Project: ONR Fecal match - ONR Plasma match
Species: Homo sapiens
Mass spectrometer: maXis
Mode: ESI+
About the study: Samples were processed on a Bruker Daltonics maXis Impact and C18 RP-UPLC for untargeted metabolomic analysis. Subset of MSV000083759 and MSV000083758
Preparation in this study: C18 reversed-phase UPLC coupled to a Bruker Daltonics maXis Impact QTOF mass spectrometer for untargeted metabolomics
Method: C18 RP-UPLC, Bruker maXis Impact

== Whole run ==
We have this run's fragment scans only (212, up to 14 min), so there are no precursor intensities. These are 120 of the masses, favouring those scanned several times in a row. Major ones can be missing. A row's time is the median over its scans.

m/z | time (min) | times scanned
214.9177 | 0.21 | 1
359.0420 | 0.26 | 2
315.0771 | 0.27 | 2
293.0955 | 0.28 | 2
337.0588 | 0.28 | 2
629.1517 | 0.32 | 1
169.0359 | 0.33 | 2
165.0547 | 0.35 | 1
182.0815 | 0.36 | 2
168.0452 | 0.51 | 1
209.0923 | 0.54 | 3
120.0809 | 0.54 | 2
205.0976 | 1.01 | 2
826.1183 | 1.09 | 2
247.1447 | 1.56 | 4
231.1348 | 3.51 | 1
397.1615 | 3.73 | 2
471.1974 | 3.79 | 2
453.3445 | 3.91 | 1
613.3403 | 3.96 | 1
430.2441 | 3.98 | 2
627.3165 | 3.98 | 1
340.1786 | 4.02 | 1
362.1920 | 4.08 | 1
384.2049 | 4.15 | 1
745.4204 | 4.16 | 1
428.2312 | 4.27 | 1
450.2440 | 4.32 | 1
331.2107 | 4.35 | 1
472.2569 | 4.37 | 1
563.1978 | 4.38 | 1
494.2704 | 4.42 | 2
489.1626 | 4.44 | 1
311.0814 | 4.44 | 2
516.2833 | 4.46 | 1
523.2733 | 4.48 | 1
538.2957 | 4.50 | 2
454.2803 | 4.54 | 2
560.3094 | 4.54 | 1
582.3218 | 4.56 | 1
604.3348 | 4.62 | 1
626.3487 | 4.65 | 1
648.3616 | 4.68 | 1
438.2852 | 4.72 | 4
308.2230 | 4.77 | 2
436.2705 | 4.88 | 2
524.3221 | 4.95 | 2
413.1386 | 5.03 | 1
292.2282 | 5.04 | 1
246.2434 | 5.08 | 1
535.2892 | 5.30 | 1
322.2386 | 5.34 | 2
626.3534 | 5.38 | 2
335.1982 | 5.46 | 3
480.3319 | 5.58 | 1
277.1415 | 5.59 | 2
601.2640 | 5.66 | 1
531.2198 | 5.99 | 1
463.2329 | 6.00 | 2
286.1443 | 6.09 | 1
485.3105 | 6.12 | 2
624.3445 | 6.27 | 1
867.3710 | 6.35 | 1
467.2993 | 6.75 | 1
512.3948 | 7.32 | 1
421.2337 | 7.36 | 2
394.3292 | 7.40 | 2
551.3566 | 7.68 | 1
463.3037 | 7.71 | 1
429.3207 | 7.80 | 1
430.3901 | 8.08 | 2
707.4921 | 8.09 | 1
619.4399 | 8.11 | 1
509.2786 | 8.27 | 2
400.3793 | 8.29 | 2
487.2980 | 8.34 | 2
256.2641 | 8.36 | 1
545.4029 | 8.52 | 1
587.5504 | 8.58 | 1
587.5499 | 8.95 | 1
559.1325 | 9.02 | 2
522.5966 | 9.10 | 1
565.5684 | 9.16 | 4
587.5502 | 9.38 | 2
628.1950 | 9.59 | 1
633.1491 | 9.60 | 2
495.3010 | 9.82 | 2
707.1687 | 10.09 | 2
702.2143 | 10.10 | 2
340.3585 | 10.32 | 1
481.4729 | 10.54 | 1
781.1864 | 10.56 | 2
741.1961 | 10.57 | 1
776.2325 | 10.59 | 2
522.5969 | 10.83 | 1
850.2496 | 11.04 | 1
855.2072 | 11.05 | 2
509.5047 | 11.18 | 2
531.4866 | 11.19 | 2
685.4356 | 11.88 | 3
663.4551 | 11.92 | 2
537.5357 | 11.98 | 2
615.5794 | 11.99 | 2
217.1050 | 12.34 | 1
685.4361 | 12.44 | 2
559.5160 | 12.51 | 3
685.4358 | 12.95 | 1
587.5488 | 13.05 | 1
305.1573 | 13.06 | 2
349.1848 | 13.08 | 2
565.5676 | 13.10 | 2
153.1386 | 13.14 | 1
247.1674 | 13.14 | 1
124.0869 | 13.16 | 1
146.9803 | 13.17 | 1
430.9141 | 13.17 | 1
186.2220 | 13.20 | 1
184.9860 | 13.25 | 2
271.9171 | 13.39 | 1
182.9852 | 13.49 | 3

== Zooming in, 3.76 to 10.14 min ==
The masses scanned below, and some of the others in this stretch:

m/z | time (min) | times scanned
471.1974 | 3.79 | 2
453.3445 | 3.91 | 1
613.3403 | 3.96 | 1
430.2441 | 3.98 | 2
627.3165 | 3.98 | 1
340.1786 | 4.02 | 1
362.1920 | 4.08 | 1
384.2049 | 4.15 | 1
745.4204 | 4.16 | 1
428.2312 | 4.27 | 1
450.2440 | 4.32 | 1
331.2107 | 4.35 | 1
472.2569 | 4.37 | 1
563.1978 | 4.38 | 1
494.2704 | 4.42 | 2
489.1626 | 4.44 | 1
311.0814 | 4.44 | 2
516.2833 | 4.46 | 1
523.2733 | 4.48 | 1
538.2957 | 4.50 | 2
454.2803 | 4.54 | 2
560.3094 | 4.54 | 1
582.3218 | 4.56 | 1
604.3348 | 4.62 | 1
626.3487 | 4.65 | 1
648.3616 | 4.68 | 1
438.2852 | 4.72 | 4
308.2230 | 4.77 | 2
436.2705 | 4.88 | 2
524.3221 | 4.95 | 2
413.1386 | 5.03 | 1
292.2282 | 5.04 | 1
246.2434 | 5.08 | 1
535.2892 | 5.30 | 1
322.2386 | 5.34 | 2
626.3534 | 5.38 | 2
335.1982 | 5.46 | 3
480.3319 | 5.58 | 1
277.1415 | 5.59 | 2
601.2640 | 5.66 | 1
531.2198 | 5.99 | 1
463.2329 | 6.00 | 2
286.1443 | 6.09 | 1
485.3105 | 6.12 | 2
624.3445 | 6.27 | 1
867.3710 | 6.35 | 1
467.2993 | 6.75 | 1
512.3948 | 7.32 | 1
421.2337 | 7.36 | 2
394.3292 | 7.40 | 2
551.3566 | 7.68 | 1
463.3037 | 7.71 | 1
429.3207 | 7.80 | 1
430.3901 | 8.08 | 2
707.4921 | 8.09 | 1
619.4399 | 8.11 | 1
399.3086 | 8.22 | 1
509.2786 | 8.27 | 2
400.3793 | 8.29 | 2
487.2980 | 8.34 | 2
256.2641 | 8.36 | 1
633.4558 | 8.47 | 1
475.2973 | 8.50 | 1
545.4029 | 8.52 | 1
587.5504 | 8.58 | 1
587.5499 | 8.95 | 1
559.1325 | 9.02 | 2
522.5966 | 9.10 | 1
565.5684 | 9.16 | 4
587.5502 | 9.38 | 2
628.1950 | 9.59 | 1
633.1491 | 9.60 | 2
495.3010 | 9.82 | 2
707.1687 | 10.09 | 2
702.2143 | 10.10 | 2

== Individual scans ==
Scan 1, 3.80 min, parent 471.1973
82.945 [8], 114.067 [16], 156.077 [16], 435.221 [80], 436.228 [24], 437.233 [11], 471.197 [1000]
Precursor loses HCl to 435.221. Low-mass fragments fit 114.067 C4H8N3O+. No confident formula. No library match.

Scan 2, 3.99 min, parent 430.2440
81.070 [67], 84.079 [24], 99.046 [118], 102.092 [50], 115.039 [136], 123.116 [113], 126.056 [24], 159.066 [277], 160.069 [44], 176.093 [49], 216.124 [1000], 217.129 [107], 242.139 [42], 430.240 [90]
[M+H]+ of C21H35NO8, probably COC(=O)CCC(=O)OCCN1C(C)(C)CC(OC(=O)CCC(=O)OC)CC1(C)C. Class: Carboxylic acids and derivatives.
Peak assignments: 430.240: C21H36NO8+ precursor; 242.139: C12H20NO4+; 216.124: C10H18NO4+; 159.066: C7H11O4+ from *CCOC(=O)CCC(=O)OC; 123.116: C9H15+; 115.039: C5H7O3+ from *C(=O)CCC(=O)OC; 102.092: C5H12NO+; 81.070: C6H9+
Possible structures for C21H35NO8 [M+H]+ (probability): COC(=O)CCC(=O)OCCN1C(C)(C)CC(OC(=O)CCC(=O)OC)CC1(C)C 0.78; something else 0.22

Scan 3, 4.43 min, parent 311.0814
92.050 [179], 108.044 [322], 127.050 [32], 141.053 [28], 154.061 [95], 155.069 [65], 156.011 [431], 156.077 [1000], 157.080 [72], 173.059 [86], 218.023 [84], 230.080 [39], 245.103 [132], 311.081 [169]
[M+H]+ of C12H14N4O4S, probably Sulfadimethoxine, COc1cc(NS(=O)(=O)c2ccc(N)cc2)nc(OC)n1. Class: Benzene and substituted derivatives.
Peak assignments: 311.081: C12H15N4O4S+ precursor; 245.103: C12H13N4O2+ (loss of H2O2S); 218.023: C6H8N3O4S+ from *S(=O)(=O)Nc1cc(OC)nc(OC)n1; 156.077: C6H10N3O2+ from *Nc1cc(OC)nc(OC)n1; 156.011: C6H6NO2S+ from *S(=O)(=O)c1ccc(N)cc1; 154.061: C6H8N3O2+ from *Nc1cc(OC)nc(OC)n1; 108.044: C6H6NO+; 92.050: C6H6N+ from *c1ccc(N)cc1
Possible structures for C12H14N4O4S [M+H]+ (probability): Sulfadimethoxine, COc1cc(NS(=O)(=O)c2ccc(N)cc2)nc(OC)n1 0.79; sulphamoprine, COc1cc(OC)nc(NS(=O)(=O)c2ccc(N)cc2)n1 0.09; Sulfadoxine, COc1ncnc(NS(=O)(=O)c2ccc(N)cc2)c1OC 0.05; something else 0.07

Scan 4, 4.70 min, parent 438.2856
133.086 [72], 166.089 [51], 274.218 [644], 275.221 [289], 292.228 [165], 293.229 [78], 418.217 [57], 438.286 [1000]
Best ion formula, uncertain: C24H40NO6+.
Peak assignments: 438.286: C24H40NO6+ precursor; 292.228: C18H30NO2+; 274.218: C18H28NO+

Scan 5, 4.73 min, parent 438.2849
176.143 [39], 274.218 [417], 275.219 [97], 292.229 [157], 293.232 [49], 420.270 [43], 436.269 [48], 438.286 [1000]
Best ion formula, uncertain: C24H40NO6+. A better scan would help confirm this.

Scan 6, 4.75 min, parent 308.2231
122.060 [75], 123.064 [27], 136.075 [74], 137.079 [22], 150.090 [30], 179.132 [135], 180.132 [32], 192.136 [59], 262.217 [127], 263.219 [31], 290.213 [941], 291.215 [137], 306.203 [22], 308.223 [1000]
Ion formula C18H30NO3+; adduct and structure open. A better scan would help confirm this.

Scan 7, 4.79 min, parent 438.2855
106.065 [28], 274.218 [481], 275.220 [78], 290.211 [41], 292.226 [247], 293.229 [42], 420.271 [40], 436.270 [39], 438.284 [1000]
Best ion formula, uncertain: C24H40NO6+.

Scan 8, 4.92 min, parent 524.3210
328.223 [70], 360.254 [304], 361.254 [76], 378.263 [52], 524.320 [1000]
Best ion formula, uncertain: C28H46NO8+.
Peak assignments: 524.320: C28H46NO8+ precursor; 378.263: C22H36NO4+; 361.254: C26H33O+; 360.254: C22H34NO3+

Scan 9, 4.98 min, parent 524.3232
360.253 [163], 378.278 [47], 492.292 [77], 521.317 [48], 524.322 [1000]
C28H46NO8+; most likely C28H45NO8 as [M+H]+. No structure assigned.
Peak assignments: 524.322: C28H46NO8+ precursor; 378.278: C26H36NO+; 360.253: C22H34NO3+

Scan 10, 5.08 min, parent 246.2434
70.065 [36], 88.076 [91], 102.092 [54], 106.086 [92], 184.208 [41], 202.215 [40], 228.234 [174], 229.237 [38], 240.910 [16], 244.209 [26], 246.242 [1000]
Ion formula C14H32NO2+; adduct and structure open. A better scan would help confirm this.

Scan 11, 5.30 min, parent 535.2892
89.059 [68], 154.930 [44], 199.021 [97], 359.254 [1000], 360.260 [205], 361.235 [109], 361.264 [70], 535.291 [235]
C27H44NaO9+; most likely C27H44O9 as [M+Na]+. No structure assigned.

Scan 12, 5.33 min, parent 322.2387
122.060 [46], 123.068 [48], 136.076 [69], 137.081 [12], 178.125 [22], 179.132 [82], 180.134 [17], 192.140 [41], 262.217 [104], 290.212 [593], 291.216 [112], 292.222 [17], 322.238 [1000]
C19H32NO3+; most likely C19H31NO3 as [M+H]+. No structure assigned. A better scan would help confirm this.
Peak assignments: 322.238: C19H32NO3+ precursor; 290.212: C18H28NO2+ (loss of CH4O); 262.217: C17H28NO+ (loss of C2H4O2); 136.076: C8H10NO+; 122.060: C7H8NO+
Possible structures for C19H31NO3 [M+H]+ (probability): Penicolinate D, COC(=O)c1ccc(CCCCCCCCCCC(C)O)cn1 0.09; CCCCCCCCC1CCC(O)c2[nH]c(C)c(OC)c(=O)c21 0.03; something else 0.88

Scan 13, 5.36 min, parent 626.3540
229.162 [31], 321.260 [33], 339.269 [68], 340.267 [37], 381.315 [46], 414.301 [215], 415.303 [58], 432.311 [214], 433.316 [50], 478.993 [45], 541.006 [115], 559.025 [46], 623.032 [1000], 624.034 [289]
C32H52NO11+; most likely C32H51NO11 as [M+H]+. No structure assigned. Some main peaks are unassigned, so the spectrum may be mixed.

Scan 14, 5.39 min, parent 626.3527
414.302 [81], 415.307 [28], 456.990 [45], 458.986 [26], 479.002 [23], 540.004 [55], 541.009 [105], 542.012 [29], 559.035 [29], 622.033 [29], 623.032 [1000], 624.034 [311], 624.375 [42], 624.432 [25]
Ion formula C32H52NO11+; adduct and structure open. Some main peaks are unassigned, so the spectrum may be mixed.

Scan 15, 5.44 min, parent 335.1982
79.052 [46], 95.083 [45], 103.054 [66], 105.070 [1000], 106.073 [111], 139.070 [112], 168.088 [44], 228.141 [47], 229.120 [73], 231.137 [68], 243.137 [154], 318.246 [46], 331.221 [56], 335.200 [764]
Best ion formula, uncertain: C19H23N6+. The call may need more than this one scan.
Peak assignments: 335.200: C19H23N6+ precursor; 229.120: C11H13N6+; 105.070: C8H9+; 103.054: C8H7+

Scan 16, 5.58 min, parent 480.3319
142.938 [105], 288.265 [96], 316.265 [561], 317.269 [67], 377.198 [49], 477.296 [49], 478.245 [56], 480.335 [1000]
Ranked ion formulas (unconfirmed): C27H46NO6+ 0.20. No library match.

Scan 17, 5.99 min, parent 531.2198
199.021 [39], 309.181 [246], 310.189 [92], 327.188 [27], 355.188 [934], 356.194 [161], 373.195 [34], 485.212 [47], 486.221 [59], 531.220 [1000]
C26H36NaO10+; most likely C26H36O10 as [M+Na]+. No structure assigned.
Peak assignments: 531.220: C26H36NaO10+ precursor; 355.188: C20H28NaO4+; 199.021: C6H8NaO6+

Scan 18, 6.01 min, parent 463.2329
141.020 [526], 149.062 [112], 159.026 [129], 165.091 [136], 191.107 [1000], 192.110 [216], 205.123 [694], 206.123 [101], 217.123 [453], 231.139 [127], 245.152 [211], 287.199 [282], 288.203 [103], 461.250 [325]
Precursor loses C6H8O6 to 287.199. No confident formula. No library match.

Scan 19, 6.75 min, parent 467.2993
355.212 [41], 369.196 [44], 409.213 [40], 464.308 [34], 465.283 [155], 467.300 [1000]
Ranked ion formulas (unconfirmed): C24H44NaO7+ 0.10. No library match.

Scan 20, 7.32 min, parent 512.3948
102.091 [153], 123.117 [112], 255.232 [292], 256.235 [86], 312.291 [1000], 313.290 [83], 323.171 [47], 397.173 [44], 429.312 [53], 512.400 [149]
C29H54NO6+; most likely C29H53NO6 as [M+H]+. No structure assigned.
Peak assignments: 512.400: C29H54NO6+ precursor; 312.291: C19H38NO2+; 255.232: C16H31O2+; 123.117: C9H15+; 102.091: C5H12NO+
Possible structures for C29H53NO6 [M+H]+ (probability): CCCCCCCCCCCCCC(=O)OCCN1C(C)(C)CC(OC(=O)CCC(=O)O)CC1(C)C (in silico) 0.17; something else 0.83

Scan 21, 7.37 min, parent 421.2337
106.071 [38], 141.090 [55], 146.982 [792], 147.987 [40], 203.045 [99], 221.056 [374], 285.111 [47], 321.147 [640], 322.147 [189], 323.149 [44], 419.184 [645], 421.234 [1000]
Ion formula C18H39NaO7P+; adduct and structure open. A better scan would help confirm this.

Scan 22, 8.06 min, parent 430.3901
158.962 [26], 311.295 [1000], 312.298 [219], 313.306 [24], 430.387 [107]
Tentatively bis(2-hydroxyethyl)-methyl-(2-octadecanoyloxyethyl)azanium, CCCCCCCCCCCCCCCCCC(=O)OCC[N+](C)(CCO)CCO or a related isomer (C25H52NO4, [M]+).
Peak assignments: 430.387: C25H52NO4+ precursor; 311.295: C20H39O2+

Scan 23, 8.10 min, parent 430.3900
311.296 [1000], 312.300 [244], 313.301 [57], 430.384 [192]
Ion formula C25H52NO4+; adduct and structure open.

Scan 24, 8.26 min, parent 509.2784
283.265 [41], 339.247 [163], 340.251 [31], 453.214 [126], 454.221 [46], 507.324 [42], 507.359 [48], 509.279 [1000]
Best ion formula, uncertain: C29H43NaO4P+. This ion alone may not settle the call.

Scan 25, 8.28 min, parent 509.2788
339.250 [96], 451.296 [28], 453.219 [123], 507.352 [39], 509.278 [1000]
Best ion formula, uncertain: C29H43NaO4P+. This ion alone may not settle the call.

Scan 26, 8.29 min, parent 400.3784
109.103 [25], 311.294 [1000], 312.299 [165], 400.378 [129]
Best ion formula, uncertain: C24H50NO3+.
Peak assignments: 400.378: C24H50NO3+ precursor; 311.294: C20H39O2+ (loss of C4H11NO)

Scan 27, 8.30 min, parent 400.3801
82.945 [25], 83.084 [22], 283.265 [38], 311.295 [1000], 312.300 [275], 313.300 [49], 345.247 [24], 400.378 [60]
Ion formula C24H50NO3+; adduct and structure open. A better scan would help confirm this.
Peak assignments: 400.378: C24H50NO3+ precursor; 311.295: C20H39O2+ (loss of C4H11NO)

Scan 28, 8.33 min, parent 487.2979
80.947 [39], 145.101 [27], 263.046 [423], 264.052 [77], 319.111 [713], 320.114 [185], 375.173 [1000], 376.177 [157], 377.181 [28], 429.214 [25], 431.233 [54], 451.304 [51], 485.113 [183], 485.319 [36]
Tentatively CC(C)(C)c1cc2c(c(C(C)(C)C)c1)OP(=O)(O)Oc1c(cc(C(C)(C)C)cc1C(C)(C)C)C2 (C29H43O4P, [M+H]+). Class: Organic phosphoric acids and derivatives.
Peak assignments: 431.233: C25H36O4P+ (loss of C4H8); 375.173: C21H28O4P+; 263.046: C13H12O4P+
Possible structures for C29H43O4P [M+H]+ (probability): CC(C)(C)c1cc2c(c(C(C)(C)C)c1)OP(=O)(O)Oc1c(cc(C(C)(C)C)cc1C(C)(C)C)C2 0.58; something else 0.42

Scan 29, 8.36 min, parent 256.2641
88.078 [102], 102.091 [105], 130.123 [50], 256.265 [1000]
C16H34NO+; most likely C16H33NO as [M+H]+. No structure assigned.
Peak assignments: 256.265: C16H34NO+ precursor; 130.123: C7H16NO+; 102.091: C5H12NO+

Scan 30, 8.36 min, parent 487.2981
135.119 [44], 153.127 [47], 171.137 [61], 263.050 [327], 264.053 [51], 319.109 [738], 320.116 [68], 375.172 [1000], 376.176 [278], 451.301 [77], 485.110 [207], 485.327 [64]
Tentatively CC(C)(C)c1cc2c(c(C(C)(C)C)c1)OP(=O)(O)Oc1c(cc(C(C)(C)C)cc1C(C)(C)C)C2 (C29H43O4P, [M+H]+). Class: Organic phosphoric acids and derivatives.
Peak assignments: 375.172: C21H28O4P+; 319.109: C17H20O4P+; 153.127: C10H17O+
Possible structures for C29H43O4P [M+H]+ (probability): CC(C)(C)c1cc2c(c(C(C)(C)C)c1)OP(=O)(O)Oc1c(cc(C(C)(C)C)cc1C(C)(C)C)C2 0.58; something else 0.42

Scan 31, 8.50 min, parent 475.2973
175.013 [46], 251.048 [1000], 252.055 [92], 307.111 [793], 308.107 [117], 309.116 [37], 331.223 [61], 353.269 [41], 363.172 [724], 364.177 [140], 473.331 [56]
C28H44O4P+; most likely C28H43O4P as [M+H]+. No structure assigned. Class: Organic phosphoric acids and derivatives.
Peak assignments: 363.172: C20H28O4P+; 307.111: C16H20O4P+

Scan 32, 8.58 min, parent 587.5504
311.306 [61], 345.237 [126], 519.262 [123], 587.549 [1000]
Ion formula C36H72N2NaO2+; adduct and structure open. This ion alone may not settle the call.

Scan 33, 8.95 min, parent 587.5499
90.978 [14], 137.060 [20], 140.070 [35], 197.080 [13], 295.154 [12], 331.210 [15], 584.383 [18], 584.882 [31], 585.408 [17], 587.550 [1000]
Ion formula C36H72N2NaO2+; adduct and structure open. This ion alone may not settle the call.

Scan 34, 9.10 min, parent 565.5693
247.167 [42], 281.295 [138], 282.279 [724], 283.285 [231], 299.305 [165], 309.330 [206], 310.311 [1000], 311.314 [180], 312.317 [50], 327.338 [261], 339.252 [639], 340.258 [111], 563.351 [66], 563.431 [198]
Tentatively N-[2-(hexadecanoylamino)ethyl]octadecanamide, CCCCCCCCCCCCCCCCCC(=O)NCCNC(=O)CCCCCCCCCCCCCCC or a related isomer (C36H72N2O2, [M+H]+). A better scan would help confirm this.
Peak assignments: 327.338: C20H43N2O+; 310.311: C20H40NO+; 282.279: C18H36NO+; 281.295: C18H37N2+

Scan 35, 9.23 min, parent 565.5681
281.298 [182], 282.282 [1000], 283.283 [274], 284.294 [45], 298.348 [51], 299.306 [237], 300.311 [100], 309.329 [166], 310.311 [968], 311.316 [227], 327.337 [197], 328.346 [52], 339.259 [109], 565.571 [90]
Ion formula C36H73N2O2+; adduct and structure open. A better scan would help confirm this.

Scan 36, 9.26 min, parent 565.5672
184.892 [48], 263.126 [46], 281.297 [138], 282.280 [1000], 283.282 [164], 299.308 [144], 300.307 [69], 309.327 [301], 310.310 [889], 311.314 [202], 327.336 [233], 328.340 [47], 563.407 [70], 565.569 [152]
Likely N-[2-(hexadecanoylamino)ethyl]octadecanamide, CCCCCCCCCCCCCCCCCC(=O)NCCNC(=O)CCCCCCCCCCCCCCC or a close isomer (C36H72N2O2, [M+H]+). Class: Fatty Acyls. A better scan would help confirm this.
Peak assignments: 565.569: C36H73N2O2+ precursor; 310.310: C20H40NO+; 309.327: C20H41N2+; 282.280: C18H36NO+

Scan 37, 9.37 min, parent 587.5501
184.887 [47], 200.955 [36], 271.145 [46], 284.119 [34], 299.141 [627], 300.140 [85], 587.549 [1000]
Ion formula C36H72N2NaO2+; adduct and structure open. This ion alone may not settle the call.

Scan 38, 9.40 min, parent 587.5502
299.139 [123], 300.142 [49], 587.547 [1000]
Ion formula C36H72N2NaO2+; adduct and structure open. This ion alone may not settle the call.

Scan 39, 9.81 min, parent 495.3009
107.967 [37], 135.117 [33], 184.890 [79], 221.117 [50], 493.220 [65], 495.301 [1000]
Ion formula C29H45NaO3P+; adduct and structure open. This ion alone may not settle the call.

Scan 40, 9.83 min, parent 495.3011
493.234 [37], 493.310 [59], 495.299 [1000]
Ion formula C29H45NaO3P+; adduct and structure open. This ion alone may not settle the call.

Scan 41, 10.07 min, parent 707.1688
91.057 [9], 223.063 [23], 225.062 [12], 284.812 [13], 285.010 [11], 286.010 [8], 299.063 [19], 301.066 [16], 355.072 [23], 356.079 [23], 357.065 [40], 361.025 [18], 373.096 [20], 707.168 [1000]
Likely siloxane background ion. A better scan would help confirm this.

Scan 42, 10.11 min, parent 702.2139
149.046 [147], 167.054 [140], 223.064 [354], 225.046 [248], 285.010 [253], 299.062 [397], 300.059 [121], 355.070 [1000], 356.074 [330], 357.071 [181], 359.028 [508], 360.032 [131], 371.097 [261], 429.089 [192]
Likely siloxane background ion.

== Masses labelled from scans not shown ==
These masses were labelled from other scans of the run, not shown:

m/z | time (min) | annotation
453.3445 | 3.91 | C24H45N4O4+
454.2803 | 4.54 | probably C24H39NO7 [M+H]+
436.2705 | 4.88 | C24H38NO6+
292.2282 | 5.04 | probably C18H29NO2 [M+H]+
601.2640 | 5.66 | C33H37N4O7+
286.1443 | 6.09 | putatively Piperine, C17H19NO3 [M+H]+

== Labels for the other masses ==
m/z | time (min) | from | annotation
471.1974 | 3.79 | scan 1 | unlabelled
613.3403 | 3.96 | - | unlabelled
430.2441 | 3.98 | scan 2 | likely COC(=O)CCC(=O)OCCN1C(C)(C)CC(OC(=O)CCC(=O)OC)CC1(C)C, C21H35NO8 [M+H]+, usually a lab contaminant
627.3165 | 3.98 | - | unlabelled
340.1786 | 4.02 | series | probably a PEG-type polymer or detergent, in a series with steps of C2H4O
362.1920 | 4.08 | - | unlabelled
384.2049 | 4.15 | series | probably a PEG-type polymer or detergent, in a series with steps of C2H4O
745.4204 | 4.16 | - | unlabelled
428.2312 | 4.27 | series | probably a PEG-type polymer or detergent, in a series with steps of C2H4O
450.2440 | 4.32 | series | probably a PEG-type polymer or detergent, in a series with steps of C2H4O
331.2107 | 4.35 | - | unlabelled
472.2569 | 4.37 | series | probably a PEG-type polymer or detergent, in a series with steps of C2H4O
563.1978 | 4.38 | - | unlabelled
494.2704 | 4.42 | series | probably a PEG-type polymer or detergent, in a series with steps of C2H4O
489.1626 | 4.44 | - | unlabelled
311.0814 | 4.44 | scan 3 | likely Sulfadimethoxine, C12H14N4O4S [M+H]+, often an added standard
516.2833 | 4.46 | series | probably a PEG-type polymer or detergent, in a series with steps of C2H4O
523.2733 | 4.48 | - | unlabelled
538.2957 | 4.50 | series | probably a PEG-type polymer or detergent, in a series with steps of C2H4O
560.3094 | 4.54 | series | probably a PEG-type polymer or detergent, in a series with steps of C2H4O
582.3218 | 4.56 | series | probably a PEG-type polymer or detergent, in a series with steps of C2H4O
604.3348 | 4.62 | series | probably a PEG-type polymer or detergent, in a series with steps of C2H4O
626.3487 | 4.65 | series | probably a PEG-type polymer or detergent, in a series with steps of C2H4O
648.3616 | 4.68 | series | probably a PEG-type polymer or detergent, in a series with steps of C2H4O
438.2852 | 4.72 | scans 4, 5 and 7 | tentatively C24H40NO6+
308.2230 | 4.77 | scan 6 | probably C18H30NO3+
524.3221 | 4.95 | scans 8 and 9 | probably C28H45NO8 [M+H]+
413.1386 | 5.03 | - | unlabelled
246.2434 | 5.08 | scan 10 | probably C14H32NO2+
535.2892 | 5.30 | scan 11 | probably C27H44O9 [M+Na]+
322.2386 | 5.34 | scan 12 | probably C19H31NO3 [M+H]+
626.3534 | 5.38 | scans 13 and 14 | probably C32H51NO11 [M+H]+ (the spectrum may be mixed)
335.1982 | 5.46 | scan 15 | tentatively C19H23N6+
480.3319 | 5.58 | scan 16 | unlabelled
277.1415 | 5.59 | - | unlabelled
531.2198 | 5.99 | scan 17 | probably C26H36O10 [M+Na]+
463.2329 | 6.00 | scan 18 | unlabelled
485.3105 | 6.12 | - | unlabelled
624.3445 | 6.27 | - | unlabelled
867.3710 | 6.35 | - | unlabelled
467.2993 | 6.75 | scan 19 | unlabelled
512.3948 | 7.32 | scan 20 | probably C29H53NO6 [M+H]+
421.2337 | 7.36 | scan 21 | probably C18H39NaO7P+
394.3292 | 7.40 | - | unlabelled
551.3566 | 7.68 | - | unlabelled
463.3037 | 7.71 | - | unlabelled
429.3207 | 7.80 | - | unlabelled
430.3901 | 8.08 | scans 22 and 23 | tentatively bis(2-hydroxyethyl)-methyl-(2-octadecanoyloxyethyl)azanium or an isomer, C25H52NO4 [M]+, usually a lab contaminant
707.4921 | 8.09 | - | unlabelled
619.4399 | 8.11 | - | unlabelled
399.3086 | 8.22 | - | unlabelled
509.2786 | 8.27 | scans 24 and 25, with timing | probably [M+Na]+ of the molecule that gives 487.2980 (C29H43O4P), usually a lab contaminant
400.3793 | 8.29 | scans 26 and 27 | tentatively C24H50NO3+
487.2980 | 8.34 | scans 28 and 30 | tentatively CC(C)(C)c1cc2c(c(C(C)(C)C)c1)OP(=O)(O)Oc1c(cc(C(C)(C)C)cc1C(C)(C)C)C2, C29H43O4P [M+H]+, usually a lab contaminant
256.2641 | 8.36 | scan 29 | probably C16H33NO [M+H]+
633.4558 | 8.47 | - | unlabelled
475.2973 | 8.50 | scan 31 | probably C28H43O4P [M+H]+
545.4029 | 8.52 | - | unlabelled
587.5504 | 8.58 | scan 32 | probably C36H72N2NaO2+
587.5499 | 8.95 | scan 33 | probably C36H72N2NaO2+
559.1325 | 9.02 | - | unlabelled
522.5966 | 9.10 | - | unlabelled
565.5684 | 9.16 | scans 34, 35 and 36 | likely N-[2-(hexadecanoylamino)ethyl]octadecanamide or an isomer, C36H72N2O2 [M+H]+, usually a lab contaminant
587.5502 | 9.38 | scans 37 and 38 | probably C36H72N2NaO2+
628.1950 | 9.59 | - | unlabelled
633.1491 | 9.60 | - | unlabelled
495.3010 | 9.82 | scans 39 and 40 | probably C29H45NaO3P+
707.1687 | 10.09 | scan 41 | probably a siloxane background ion
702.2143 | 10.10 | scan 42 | probably a siloxane background ion

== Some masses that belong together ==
- At 8.34 min, 2 masses probably come from one molecule, tentatively CC(C)(C)c1cc2c(c(C(C)(C)C)c1)OP(=O)(O)Oc1c(cc(C(C)(C)C)cc1C(C)(C)C)C2 (C29H43O4P), usually a lab contaminant: 487.2980 [M+H]+ and 509.2786 [M+Na]+.